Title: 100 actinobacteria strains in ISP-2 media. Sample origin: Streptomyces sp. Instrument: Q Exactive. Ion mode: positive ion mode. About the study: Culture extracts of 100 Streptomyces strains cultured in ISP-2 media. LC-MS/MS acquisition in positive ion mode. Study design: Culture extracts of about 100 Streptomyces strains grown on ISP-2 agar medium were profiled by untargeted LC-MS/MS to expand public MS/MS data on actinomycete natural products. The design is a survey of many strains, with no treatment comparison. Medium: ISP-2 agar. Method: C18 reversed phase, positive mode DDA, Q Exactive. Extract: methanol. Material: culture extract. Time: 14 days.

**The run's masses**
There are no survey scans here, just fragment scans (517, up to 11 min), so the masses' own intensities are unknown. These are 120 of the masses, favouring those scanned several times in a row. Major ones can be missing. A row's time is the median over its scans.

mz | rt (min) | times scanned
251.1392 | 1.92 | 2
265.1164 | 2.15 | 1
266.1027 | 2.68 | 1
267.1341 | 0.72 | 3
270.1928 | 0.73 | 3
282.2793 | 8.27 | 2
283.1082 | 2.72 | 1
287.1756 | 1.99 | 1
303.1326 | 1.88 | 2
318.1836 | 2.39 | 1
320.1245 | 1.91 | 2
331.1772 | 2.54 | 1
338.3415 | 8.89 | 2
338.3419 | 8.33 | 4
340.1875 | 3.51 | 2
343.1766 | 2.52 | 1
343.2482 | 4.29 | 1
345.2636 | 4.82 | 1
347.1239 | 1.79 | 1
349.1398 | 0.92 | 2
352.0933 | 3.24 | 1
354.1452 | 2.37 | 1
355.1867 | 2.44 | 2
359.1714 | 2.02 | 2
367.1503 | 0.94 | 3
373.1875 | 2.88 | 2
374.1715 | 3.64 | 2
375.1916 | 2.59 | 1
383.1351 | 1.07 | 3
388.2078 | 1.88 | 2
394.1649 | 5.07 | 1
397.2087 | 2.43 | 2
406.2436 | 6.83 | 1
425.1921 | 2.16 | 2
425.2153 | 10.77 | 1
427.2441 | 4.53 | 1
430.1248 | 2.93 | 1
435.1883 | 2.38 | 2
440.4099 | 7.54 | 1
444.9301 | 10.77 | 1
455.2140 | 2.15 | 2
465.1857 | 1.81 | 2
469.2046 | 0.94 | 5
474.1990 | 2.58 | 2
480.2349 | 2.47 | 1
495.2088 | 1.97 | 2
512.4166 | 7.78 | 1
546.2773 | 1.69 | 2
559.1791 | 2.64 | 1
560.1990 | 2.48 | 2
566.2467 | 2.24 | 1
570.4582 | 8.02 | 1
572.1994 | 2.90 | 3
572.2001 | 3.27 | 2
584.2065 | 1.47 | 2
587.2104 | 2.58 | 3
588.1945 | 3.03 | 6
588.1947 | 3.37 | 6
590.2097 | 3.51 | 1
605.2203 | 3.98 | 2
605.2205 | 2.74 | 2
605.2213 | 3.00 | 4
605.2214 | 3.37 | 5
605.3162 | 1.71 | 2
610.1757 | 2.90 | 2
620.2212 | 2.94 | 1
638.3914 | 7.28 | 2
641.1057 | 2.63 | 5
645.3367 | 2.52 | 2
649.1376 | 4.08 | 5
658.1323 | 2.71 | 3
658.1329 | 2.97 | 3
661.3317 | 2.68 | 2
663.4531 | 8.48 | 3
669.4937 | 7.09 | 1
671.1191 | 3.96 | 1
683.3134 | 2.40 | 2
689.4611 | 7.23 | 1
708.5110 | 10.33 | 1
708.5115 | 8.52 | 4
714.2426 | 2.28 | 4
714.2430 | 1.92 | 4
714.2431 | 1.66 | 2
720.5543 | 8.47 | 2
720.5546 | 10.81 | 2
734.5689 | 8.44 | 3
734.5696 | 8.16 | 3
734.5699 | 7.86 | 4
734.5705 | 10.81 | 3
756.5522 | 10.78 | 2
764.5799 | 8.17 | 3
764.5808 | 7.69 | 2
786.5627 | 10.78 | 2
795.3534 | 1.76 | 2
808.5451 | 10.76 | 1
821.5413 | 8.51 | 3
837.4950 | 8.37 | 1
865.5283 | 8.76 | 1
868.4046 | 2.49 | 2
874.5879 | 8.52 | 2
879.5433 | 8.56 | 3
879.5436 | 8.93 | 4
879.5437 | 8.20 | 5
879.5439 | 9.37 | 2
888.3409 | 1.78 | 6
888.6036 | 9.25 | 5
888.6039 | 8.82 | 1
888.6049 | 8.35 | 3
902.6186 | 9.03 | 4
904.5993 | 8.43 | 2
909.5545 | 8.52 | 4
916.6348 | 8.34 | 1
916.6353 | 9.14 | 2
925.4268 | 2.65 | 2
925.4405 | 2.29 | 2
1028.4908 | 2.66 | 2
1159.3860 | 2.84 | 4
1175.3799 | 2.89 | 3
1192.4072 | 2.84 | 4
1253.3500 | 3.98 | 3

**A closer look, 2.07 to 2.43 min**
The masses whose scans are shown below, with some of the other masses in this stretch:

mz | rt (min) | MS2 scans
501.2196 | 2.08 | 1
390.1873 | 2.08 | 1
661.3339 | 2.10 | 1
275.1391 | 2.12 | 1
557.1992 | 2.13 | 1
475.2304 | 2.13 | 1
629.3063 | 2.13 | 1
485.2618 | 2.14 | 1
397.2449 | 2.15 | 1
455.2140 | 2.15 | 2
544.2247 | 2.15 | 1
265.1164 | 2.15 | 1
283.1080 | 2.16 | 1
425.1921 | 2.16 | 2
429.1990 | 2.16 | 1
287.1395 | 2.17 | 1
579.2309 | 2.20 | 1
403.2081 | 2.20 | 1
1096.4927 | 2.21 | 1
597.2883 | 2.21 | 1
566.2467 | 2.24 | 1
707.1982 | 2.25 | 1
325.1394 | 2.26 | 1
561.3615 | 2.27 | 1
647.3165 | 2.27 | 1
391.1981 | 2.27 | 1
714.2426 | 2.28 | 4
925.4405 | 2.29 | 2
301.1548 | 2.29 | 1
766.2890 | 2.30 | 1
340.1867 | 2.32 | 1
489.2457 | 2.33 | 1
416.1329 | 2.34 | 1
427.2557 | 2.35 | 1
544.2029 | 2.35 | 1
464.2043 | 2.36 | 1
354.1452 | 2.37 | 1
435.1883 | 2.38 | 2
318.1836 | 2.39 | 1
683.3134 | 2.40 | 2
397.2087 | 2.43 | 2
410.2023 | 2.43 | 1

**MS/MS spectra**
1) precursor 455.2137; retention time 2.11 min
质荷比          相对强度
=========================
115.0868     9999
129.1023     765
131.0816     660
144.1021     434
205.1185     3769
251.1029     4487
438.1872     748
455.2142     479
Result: C20H31N4O8+; most likely C20H30N4O8 as [M+H]+. No structure assigned. Class: Carboxylic acids and derivatives.
Annotated peaks: m/z 455.2142 precursor; m/z 438.1872 C20H28N3O8+ loss of NH3; m/z 251.1029 C12H15N2O4+; m/z 205.1185 C8H17N2O4+; m/z 144.1021 C7H14NO2+; m/z 131.0816 C5H11N2O2+; m/z 129.1023 C6H13N2O+; m/z 115.0868 C5H11N2O+
Chance of each structure for C20H30N4O8 [M+H]+: CC(=O)N(O)CCCCC(NC(=O)C(CCCN)NC(=O)c1cccc(O)c1O)C(=O)O (in silico), p=0.19; none of these, p=0.81

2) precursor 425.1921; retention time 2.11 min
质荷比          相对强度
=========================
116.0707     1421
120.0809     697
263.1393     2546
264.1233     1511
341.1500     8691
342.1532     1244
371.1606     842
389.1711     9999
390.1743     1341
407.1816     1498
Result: C20H29N2O8+; most likely C20H28N2O8 as [M+H]+. No structure assigned.
Annotated peaks: m/z 407.1816 C20H27N2O7+ loss of H2O; m/z 389.1711 C20H25N2O6+ loss of 2 H2O; m/z 371.1606 C20H23N2O5+ loss of 3 H2O; m/z 341.1500 C19H21N2O4+; m/z 264.1233 C14H18NO4+; m/z 263.1393 C14H19N2O3+; m/z 120.0809 C8H10N+; m/z 116.0707 C5H10NO2+
Chance of each structure for C20H28N2O8 [M+H]+: O=C(CNC(Cc1ccccc1)C(=O)N1CCCC1C(=O)O)C(O)C(O)C(O)CO (in silico), p=0.16; O=C(O)C1CCCN1C(=O)C(Cc1ccccc1)NCC1(O)OC(CO)C(O)C1O (in silico), p=0.03; none of these, p=0.81

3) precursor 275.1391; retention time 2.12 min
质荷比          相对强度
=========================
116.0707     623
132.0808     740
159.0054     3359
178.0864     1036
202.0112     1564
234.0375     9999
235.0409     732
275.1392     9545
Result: Tentative composition C15H19N2O3+. This scan alone may not settle the call. Some main peaks are unassigned, so the spectrum may be mixed.

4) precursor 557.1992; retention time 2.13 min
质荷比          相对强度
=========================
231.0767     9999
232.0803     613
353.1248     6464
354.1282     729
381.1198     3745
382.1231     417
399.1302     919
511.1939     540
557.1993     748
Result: Not annotated.

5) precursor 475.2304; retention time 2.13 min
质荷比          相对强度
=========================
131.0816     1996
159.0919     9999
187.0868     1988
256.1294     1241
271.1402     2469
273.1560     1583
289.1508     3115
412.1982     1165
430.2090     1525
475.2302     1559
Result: C22H31N6O6+; most likely C22H30N6O6 as [M+H]+. No structure assigned. Class: Carboxylic acids and derivatives.
Annotated peaks: m/z 475.2302 precursor; m/z 430.2090 C21H28N5O5+ loss of CH3NO; m/z 412.1982 C21H26N5O4+ loss of CH5NO2; m/z 289.1508 C11H21N4O5+; m/z 273.1560 C11H21N4O4+; m/z 271.1402 C11H19N4O4+; m/z 256.1294 C11H18N3O4+; m/z 187.0868 C11H11N2O+; m/z 159.0919 C10H11N2+; m/z 131.0816 C5H11N2O2+

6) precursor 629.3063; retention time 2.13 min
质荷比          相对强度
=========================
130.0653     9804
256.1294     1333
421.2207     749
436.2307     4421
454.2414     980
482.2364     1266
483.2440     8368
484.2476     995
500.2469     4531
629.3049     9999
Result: Ranked ion formulas (unconfirmed): C33H45N2O10+ 0.12. Small ions: 130.0653 C9H8N+. Often a marker: 130.0653 (indole methylene); isomers are possible.

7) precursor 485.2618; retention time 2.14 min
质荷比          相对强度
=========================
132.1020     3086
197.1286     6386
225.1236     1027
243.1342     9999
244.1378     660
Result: Composition C22H37N4O8+; not identified further.
Annotated peaks: m/z 243.1342 C11H19N2O4+; m/z 225.1236 C11H17N2O3+; m/z 197.1286 C10H17N2O2+; m/z 132.1020 C6H14NO2+

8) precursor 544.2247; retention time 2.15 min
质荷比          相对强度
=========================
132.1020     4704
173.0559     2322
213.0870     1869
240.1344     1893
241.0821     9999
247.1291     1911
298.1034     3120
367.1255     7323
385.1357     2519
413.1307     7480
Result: Small ions: 132.1020 C6H14NO2+.

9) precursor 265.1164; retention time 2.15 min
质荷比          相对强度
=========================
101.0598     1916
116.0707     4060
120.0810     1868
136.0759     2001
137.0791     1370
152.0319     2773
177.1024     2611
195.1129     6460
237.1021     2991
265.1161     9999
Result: Small ions: 136.0759 C8H10NO+, 120.0810 C8H10N+, 116.0707 C5H10NO2+, 101.0598 C5H9O2+. Often a marker: 136.0759 (tyrosine immonium), 120.0810 (phenylalanine immonium); isomers are possible.

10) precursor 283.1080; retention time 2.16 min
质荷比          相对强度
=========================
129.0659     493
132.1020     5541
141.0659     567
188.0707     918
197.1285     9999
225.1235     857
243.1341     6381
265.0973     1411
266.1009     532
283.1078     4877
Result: Tentative composition C16H15N2O3+. This scan alone may not settle the call. Some main peaks are unassigned, so the spectrum may be mixed.

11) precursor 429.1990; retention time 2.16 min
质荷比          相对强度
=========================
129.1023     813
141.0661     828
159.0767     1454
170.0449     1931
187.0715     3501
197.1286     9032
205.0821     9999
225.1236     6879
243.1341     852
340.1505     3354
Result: C18H29N4O8+; most likely C18H28N4O8 as [M+H]+. No structure assigned.
Annotated peaks: m/z 340.1505 C15H22N3O6+ loss of C3H7NO2; m/z 243.1341 C11H19N2O4+; m/z 225.1236 C11H17N2O3+; m/z 205.0821 C7H13N2O5+; m/z 197.1286 C10H17N2O2+; m/z 187.0715 C7H11N2O4+; m/z 170.0449 C7H8NO4+; m/z 159.0767 C6H11N2O3+; m/z 141.0661 C6H9N2O2+; m/z 129.1023 C6H13N2O+

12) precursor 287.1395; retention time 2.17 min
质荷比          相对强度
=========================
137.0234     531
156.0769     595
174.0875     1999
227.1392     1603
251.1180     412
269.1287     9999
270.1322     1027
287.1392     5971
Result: Tentative composition C16H19N2O3+.
Annotated peaks: m/z 287.1392 precursor; m/z 269.1287 C16H17N2O2+ loss of H2O; m/z 251.1180 C16H15N2O+ loss of 2 H2O; m/z 137.0234 C7H5O3+
Chance of each structure for C16H18N2O3 [M+H]+: OCC(O)C(O)CCc1nccc2c1[nH]c1ccccc12 (in silico), p=0.12; Epiisopiloturine, Cn1cnc(CC2COC(=O)C2C(O)c2ccccc2)c1, p=0.05; Pilosine, Cn1cncc1CC1COC(=O)C1C(O)c1ccccc1, p=0.04; none of these, p=0.79

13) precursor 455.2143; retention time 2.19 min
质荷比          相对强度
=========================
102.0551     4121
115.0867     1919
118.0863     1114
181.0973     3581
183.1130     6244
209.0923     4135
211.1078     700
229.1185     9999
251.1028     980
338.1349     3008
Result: Composition C20H31N4O8+; not identified further.
Annotated peaks: m/z 338.1349 C15H20N3O6+; m/z 251.1028 C12H15N2O4+; m/z 229.1185 C10H17N2O4+; m/z 211.1078 C10H15N2O3+; m/z 209.0923 C10H13N2O3+; m/z 183.1130 C9H15N2O2+; m/z 181.0973 C9H13N2O2+; m/z 118.0863 C5H12NO2+; m/z 115.0867 C5H11N2O+; m/z 102.0551 C4H8NO2+

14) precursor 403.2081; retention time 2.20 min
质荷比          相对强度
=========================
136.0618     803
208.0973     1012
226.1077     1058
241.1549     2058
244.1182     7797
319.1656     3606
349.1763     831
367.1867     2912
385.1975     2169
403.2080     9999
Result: C18H31N2O8+; most likely C18H30N2O8 as [M+H]+. No structure assigned.
Annotated peaks: m/z 403.2080 precursor; m/z 385.1975 C18H29N2O7+ loss of H2O; m/z 367.1867 C18H27N2O6+ loss of 2 H2O; m/z 349.1763 C18H25N2O5+ loss of 3 H2O; m/z 319.1656 C17H23N2O4+; m/z 244.1182 C11H18NO5+; m/z 241.1549 C12H21N2O3+; m/z 226.1077 C11H16NO4+; m/z 208.0973 C11H14NO3+

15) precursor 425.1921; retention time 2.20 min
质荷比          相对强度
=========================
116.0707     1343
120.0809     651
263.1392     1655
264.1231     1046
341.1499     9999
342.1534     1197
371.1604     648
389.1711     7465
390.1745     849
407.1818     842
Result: C20H29N2O8+; most likely C20H28N2O8 as [M+H]+. No structure assigned.
Annotated peaks: m/z 407.1818 C20H27N2O7+ loss of H2O; m/z 389.1711 C20H25N2O6+ loss of 2 H2O; m/z 371.1604 C20H23N2O5+ loss of 3 H2O; m/z 341.1499 C19H21N2O4+; m/z 264.1231 C14H18NO4+; m/z 263.1392 C14H19N2O3+; m/z 120.0809 C8H10N+; m/z 116.0707 C5H10NO2+
Chance of each structure for C20H28N2O8 [M+H]+: O=C(CNC(Cc1ccccc1)C(=O)N1CCCC1C(=O)O)C(O)C(O)C(O)CO (in silico), p=0.16; O=C(O)C1CCCN1C(=O)C(Cc1ccccc1)NCC1(O)OC(CO)C(O)C1O (in silico), p=0.03; none of these, p=0.81

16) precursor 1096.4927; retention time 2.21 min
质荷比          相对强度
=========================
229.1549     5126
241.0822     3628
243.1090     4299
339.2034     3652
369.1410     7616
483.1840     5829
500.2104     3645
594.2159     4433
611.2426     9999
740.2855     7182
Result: Unknown.

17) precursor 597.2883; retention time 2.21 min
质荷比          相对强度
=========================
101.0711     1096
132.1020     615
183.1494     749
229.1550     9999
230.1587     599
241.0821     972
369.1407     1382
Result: C26H41N6O10+; most likely C26H40N6O10 as [M+H]+. No structure assigned.
Annotated peaks: m/z 369.1407 C15H21N4O7+; m/z 229.1550 C11H21N2O3+; m/z 183.1494 C10H19N2O+; m/z 132.1020 C6H14NO2+; m/z 101.0711 C4H9N2O+
Chance of each structure for C26H40N6O10 [M+H]+: CCC(C)C(NC(=O)C1CCCN1C(=O)C(CCC(N)=O)NC(=O)C(CCC(=O)O)NC(=O)C1CCC(=O)N1)C(=O)O (in silico), p=0.11; CC(C)CC(NC(=O)C1CCCN1C(=O)C(CCC(N)=O)NC(=O)C(CCC(=O)O)NC(=O)C1CCC(=O)N1)C(=O)O (in silico), p=0.03; none of these, p=0.86

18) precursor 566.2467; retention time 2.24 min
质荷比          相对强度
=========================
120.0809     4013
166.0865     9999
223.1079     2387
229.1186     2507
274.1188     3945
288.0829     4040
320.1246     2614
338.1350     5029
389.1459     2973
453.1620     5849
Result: C25H36N5O10+; most likely C25H35N5O10 as [M+H]+. No structure assigned.
Annotated peaks: m/z 453.1620 C19H25N4O9+; m/z 338.1350 C15H20N3O6+; m/z 320.1246 C15H18N3O5+; m/z 288.0829 C10H14N3O7+; m/z 274.1188 C14H16N3O3+; m/z 229.1186 C10H17N2O4+; m/z 223.1079 C11H15N2O3+; m/z 166.0865 C9H12NO2+; m/z 120.0809 C8H10N+

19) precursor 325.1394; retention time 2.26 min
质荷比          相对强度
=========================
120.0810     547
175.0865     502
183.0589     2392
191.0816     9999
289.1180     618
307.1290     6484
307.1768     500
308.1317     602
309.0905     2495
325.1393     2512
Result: [M+H]+ of C15H20N2O6; best candidate, uncertain: Quinoxalinedione + 2Methyl +, Cc1cc2[nH]c(=O)c(=O)n(CC(O)C(O)C(O)CO)c2cc1C.
Annotated peaks: m/z 325.1393 precursor; m/z 307.1290 C15H19N2O5+ loss of H2O; m/z 289.1180 C15H17N2O4+ loss of 2 H2O; m/z 191.0816 C10H11N2O2+; m/z 175.0865 C10H11N2O+; m/z 120.0810 C8H10N+
Chance of each structure for C15H20N2O6 [M+H]+: Quinoxalinedione + 2Methyl +, Cc1cc2[nH]c(=O)c(=O)n(CC(O)C(O)C(O)CO)c2cc1C, p=0.55; CC1NC(=O)c2ccccc2N(CC(O)C(O)C(O)CO)C1=O, p=0.04; Cc1cc2[nH]c(=O)c(=O)[nH]c2c(CC(O)C(O)C(O)CO)c1C, p=0.04; none of these, p=0.37

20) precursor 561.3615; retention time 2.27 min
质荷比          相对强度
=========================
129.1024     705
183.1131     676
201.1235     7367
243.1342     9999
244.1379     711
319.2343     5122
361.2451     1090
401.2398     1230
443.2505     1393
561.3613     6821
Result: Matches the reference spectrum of deferoxamine. Formula C25H48N6O8, ion [M+H]+, structure CC(=O)N(O)CCCCCNC(=O)CCC(=O)N(O)CCCCCNC(=O)CCC(=O)N(O)CCCCCN.
Annotated peaks: m/z 561.3613 precursor; m/z 443.2505 C20H35N4O7+; m/z 401.2398 C18H33N4O6+; m/z 361.2451 C16H33N4O5+; m/z 319.2343 C14H31N4O4+; m/z 201.1235 C9H17N2O3+; m/z 183.1131 C9H15N2O2+

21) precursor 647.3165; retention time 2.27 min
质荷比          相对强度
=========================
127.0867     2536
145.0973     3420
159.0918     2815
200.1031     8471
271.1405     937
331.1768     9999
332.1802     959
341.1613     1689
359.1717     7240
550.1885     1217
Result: Small ions: 159.0918 C10H11N2+, 145.0973 C6H13N2O2+, 127.0867 C6H11N2O+. Often a marker: 159.0918 (tryptophan immonium); isomers are possible.

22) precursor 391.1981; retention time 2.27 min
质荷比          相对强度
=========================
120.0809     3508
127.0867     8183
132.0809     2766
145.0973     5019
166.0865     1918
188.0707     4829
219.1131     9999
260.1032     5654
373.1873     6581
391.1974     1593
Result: C19H27N4O5+; most likely C19H26N4O5 as [M+H]+. No structure assigned.
Annotated peaks: m/z 391.1974 precursor; m/z 373.1873 C19H25N4O4+ loss of H2O; m/z 260.1032 C13H14N3O3+; m/z 219.1131 C12H15N2O2+; m/z 188.0707 C11H10NO2+; m/z 166.0865 C9H12NO2+; m/z 145.0973 C6H13N2O2+; m/z 132.0809 C9H10N+; m/z 127.0867 C6H11N2O+; m/z 120.0809 C8H10N+

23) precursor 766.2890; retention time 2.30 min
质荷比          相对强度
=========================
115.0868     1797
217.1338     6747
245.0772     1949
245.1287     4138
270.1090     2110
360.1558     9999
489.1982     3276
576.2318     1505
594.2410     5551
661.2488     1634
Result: Small ions: 115.0868 C5H11N2O+.

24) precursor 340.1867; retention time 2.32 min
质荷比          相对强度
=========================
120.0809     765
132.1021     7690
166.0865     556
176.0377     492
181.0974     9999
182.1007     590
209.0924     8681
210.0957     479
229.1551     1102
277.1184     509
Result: C16H26N3O5+; most likely C16H25N3O5 as [M+H]+. No structure assigned.
Annotated peaks: m/z 277.1184 C14H17N2O4+; m/z 229.1551 C11H21N2O3+; m/z 209.0924 C10H13N2O3+; m/z 181.0974 C9H13N2O2+; m/z 166.0865 C9H12NO2+; m/z 132.1021 C6H14NO2+; m/z 120.0809 C8H10N+
Chance of each structure for C16H25N3O5 [M+H]+: CCC(C)C(NC(=O)C1CCCN1C(=O)C1CCC(=O)N1)C(=O)O (in silico), p=0.07; CC(C)CC(NC(=O)C1CCCN1C(=O)C1CCC(=O)N1)C(=O)O (in silico), p=0.04; none of these, p=0.89

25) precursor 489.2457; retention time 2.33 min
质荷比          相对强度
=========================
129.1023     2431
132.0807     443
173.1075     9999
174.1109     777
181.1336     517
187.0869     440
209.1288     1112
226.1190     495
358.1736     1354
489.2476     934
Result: C23H33N6O6+; most likely C23H32N6O6 as [M+H]+. No structure assigned.
Annotated peaks: m/z 489.2476 precursor; m/z 358.1736 C14H24N5O6+; m/z 226.1190 C10H16N3O3+; m/z 209.1288 C11H17N2O2+; m/z 187.0869 C11H11N2O+; m/z 181.1336 C10H17N2O+; m/z 173.1075 C11H13N2+; m/z 132.0807 C9H10N+; m/z 129.1023 C6H13N2O+

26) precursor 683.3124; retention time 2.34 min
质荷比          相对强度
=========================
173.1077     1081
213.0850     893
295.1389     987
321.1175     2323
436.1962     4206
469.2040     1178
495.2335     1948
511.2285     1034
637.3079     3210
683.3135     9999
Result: Neutral losses: CH2O2 to 637.3079. Small ions: 173.1077 C11H13N2+.

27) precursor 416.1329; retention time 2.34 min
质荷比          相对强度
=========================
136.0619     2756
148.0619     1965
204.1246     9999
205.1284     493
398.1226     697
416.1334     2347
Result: C15H23N5O7P+; most likely C15H22N5O7P as [M+H]+. No structure assigned. Class: Purine nucleotides.
Annotated peaks: m/z 416.1334 precursor; m/z 398.1226 C15H21N5O6P+ loss of H2O; m/z 204.1246 C10H14N5+; m/z 148.0619 C6H6N5+; m/z 136.0619 C5H6N5+
Chance of each structure for C15H22N5O7P [M+H]+: CC(C)=CCNc1ncnc2c1ncn2C1OC(CO)C(OP(=O)(O)O)C1O (in silico), p=0.13; CC(C)=CCNc1ncnc2c1ncn2C1OC(CO)C(O)C1OP(=O)(O)O (in silico), p=0.03; none of these, p=0.84

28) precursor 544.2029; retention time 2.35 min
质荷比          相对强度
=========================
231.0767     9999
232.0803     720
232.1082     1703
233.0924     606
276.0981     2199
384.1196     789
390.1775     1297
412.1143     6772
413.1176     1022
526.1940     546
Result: No annotation.

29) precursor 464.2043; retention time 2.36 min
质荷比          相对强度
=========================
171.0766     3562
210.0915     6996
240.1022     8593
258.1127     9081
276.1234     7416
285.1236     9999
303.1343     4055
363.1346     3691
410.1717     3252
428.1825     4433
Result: C22H30N3O8+; most likely C22H29N3O8 as [M+H]+. No structure assigned.
Annotated peaks: m/z 428.1825 C22H26N3O6+ loss of 2 H2O; m/z 410.1717 C22H24N3O5+ loss of 3 H2O; m/z 363.1346 C21H19N2O4+; m/z 303.1343 C16H19N2O4+; m/z 285.1236 C16H17N2O3+; m/z 276.1234 C15H18NO4+; m/z 258.1127 C15H16NO3+; m/z 240.1022 C15H14NO2+; m/z 210.0915 C14H12NO+; m/z 171.0766 C7H11N2O3+

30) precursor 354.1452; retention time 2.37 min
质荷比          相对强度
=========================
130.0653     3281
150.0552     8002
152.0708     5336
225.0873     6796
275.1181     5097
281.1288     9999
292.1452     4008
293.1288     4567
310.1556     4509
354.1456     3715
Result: [M+H]+ of C19H19N3O4; a weak lead is Cc1ncc(CO)c(C2NC(C(=O)O)Cc3c2[nH]c2ccccc32)c1O or something close to it.
Annotated peaks: m/z 354.1456 precursor; m/z 310.1556 C18H20N3O2+ loss of CO2; m/z 293.1288 C18H17N2O2+ loss of CH3NO2; m/z 292.1452 C18H18N3O+ loss of CH2O3; m/z 281.1288 C17H17N2O2+ loss of C2H3NO2; m/z 275.1181 C18H15N2O+ loss of CH5NO3; m/z 225.0873 C10H13N2O4+; m/z 152.0708 C8H10NO2+; m/z 150.0552 C8H8NO2+; m/z 130.0653 C9H8N+
Chance of each structure for C19H19N3O4 [M+H]+: Cc1ncc(CO)c(C2NC(C(=O)O)Cc3c2[nH]c2ccccc32)c1O, p=0.40; Cc1ncc(CO)c(C=NC(Cc2c[nH]c3ccccc23)C(=O)O)c1O, p=0.05; O=C(O)C1=CC(=CC=NC(Cc2c[nH]c3ccccc23)C(=O)O)CCN1, p=0.04; none of these, p=0.51

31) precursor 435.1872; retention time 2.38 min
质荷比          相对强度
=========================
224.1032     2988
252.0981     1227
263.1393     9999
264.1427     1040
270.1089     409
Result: C20H27N4O7+; most likely C20H26N4O7 as [M+H]+. No structure assigned.
Annotated peaks: m/z 270.1089 C11H16N3O5+; m/z 263.1393 C14H19N2O3+; m/z 252.0981 C11H14N3O4+; m/z 224.1032 C10H14N3O3+
Chance of each structure for C20H26N4O7 [M+H]+: NC(CC(=O)O)C(=O)NCC(=O)N1CCCC1C(=O)NC(Cc1ccccc1)C(=O)O (in silico), p=0.20; none of these, p=0.80

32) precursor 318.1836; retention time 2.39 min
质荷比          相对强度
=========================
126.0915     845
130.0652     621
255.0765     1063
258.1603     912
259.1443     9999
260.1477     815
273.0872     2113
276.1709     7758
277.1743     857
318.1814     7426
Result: C17H24N3O3+; most likely C17H23N3O3 as [M+H]+. No structure assigned.
Annotated peaks: m/z 318.1814 precursor; m/z 276.1709 C15H22N3O2+ loss of C2H2O; m/z 259.1443 C15H19N2O2+ loss of C2H5NO; m/z 258.1603 C15H20N3O+ loss of C2H4O2; m/z 130.0652 C9H8N+; m/z 126.0915 C7H12NO+
Chance of each structure for C17H23N3O3 [M+H]+: CC(=O)NCCCCC1NC(=O)C(Cc2ccccc2)NC1=O (in silico), p=0.17; none of these, p=0.83

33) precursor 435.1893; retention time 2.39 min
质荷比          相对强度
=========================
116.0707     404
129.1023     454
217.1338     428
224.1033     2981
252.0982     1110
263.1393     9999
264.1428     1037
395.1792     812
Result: C20H27N4O7+; most likely C20H26N4O7 as [M+H]+. No structure assigned.
Annotated peaks: m/z 395.1792 C19H27N2O7+ loss of CN2; m/z 263.1393 C14H19N2O3+; m/z 252.0982 C11H14N3O4+; m/z 224.1033 C10H14N3O3+; m/z 217.1338 C13H17N2O+; m/z 129.1023 C6H13N2O+; m/z 116.0707 C5H10NO2+
Chance of each structure for C20H26N4O7 [M+H]+: NC(CC(=O)O)C(=O)NCC(=O)N1CCCC1C(=O)NC(Cc1ccccc1)C(=O)O (in silico), p=0.20; none of these, p=0.80

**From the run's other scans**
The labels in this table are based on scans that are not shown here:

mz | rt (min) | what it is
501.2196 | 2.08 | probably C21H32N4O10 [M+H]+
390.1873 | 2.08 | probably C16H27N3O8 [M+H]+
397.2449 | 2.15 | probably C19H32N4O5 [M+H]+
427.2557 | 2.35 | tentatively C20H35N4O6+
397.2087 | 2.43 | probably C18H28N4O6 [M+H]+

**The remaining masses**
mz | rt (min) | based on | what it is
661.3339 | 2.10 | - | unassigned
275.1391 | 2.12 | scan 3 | tentatively C15H19N2O3+ (the spectrum may be mixed)
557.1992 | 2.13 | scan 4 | unassigned
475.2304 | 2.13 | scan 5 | probably C22H30N6O6 [M+H]+
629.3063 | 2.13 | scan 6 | unassigned
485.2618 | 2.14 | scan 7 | C22H37N4O8+
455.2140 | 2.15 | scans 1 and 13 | probably C20H30N4O8 [M+H]+
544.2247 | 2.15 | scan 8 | unassigned
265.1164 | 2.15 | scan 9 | unassigned
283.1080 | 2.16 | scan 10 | tentatively C16H15N2O3+ (the spectrum may be mixed)
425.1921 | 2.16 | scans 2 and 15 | probably C20H28N2O8 [M+H]+
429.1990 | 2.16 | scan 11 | probably C18H28N4O8 [M+H]+
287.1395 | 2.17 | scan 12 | tentatively C16H19N2O3+
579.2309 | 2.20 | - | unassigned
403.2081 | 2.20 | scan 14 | probably C18H30N2O8 [M+H]+
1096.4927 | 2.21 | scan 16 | unassigned
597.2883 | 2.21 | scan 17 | probably C26H40N6O10 [M+H]+
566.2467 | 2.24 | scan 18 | probably C25H35N5O10 [M+H]+
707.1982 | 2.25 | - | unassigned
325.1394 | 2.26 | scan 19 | tentatively Quinoxalinedione + 2Methyl +, C15H20N2O6 [M+H]+
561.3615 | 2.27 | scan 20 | putatively deferoxamine, C25H48N6O8 [M+H]+
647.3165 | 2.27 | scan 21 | unassigned
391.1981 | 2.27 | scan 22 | probably C19H26N4O5 [M+H]+
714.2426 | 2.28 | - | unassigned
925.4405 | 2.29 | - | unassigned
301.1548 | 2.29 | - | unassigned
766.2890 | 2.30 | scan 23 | unassigned
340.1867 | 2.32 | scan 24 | probably C16H25N3O5 [M+H]+
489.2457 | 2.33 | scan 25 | probably C23H32N6O6 [M+H]+
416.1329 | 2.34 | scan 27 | probably C15H22N5O7P [M+H]+
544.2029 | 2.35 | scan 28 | unassigned
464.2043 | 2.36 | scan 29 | probably C22H29N3O8 [M+H]+
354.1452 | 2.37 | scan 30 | tentatively Cc1ncc(CO)c(C2NC(C(=O)O)Cc3c2[nH]c2ccccc32)c1O or an isomer, C19H19N3O4 [M+H]+
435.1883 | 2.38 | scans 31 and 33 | probably C20H26N4O7 [M+H]+
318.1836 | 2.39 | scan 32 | probably C17H23N3O3 [M+H]+
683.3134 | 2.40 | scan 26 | unassigned
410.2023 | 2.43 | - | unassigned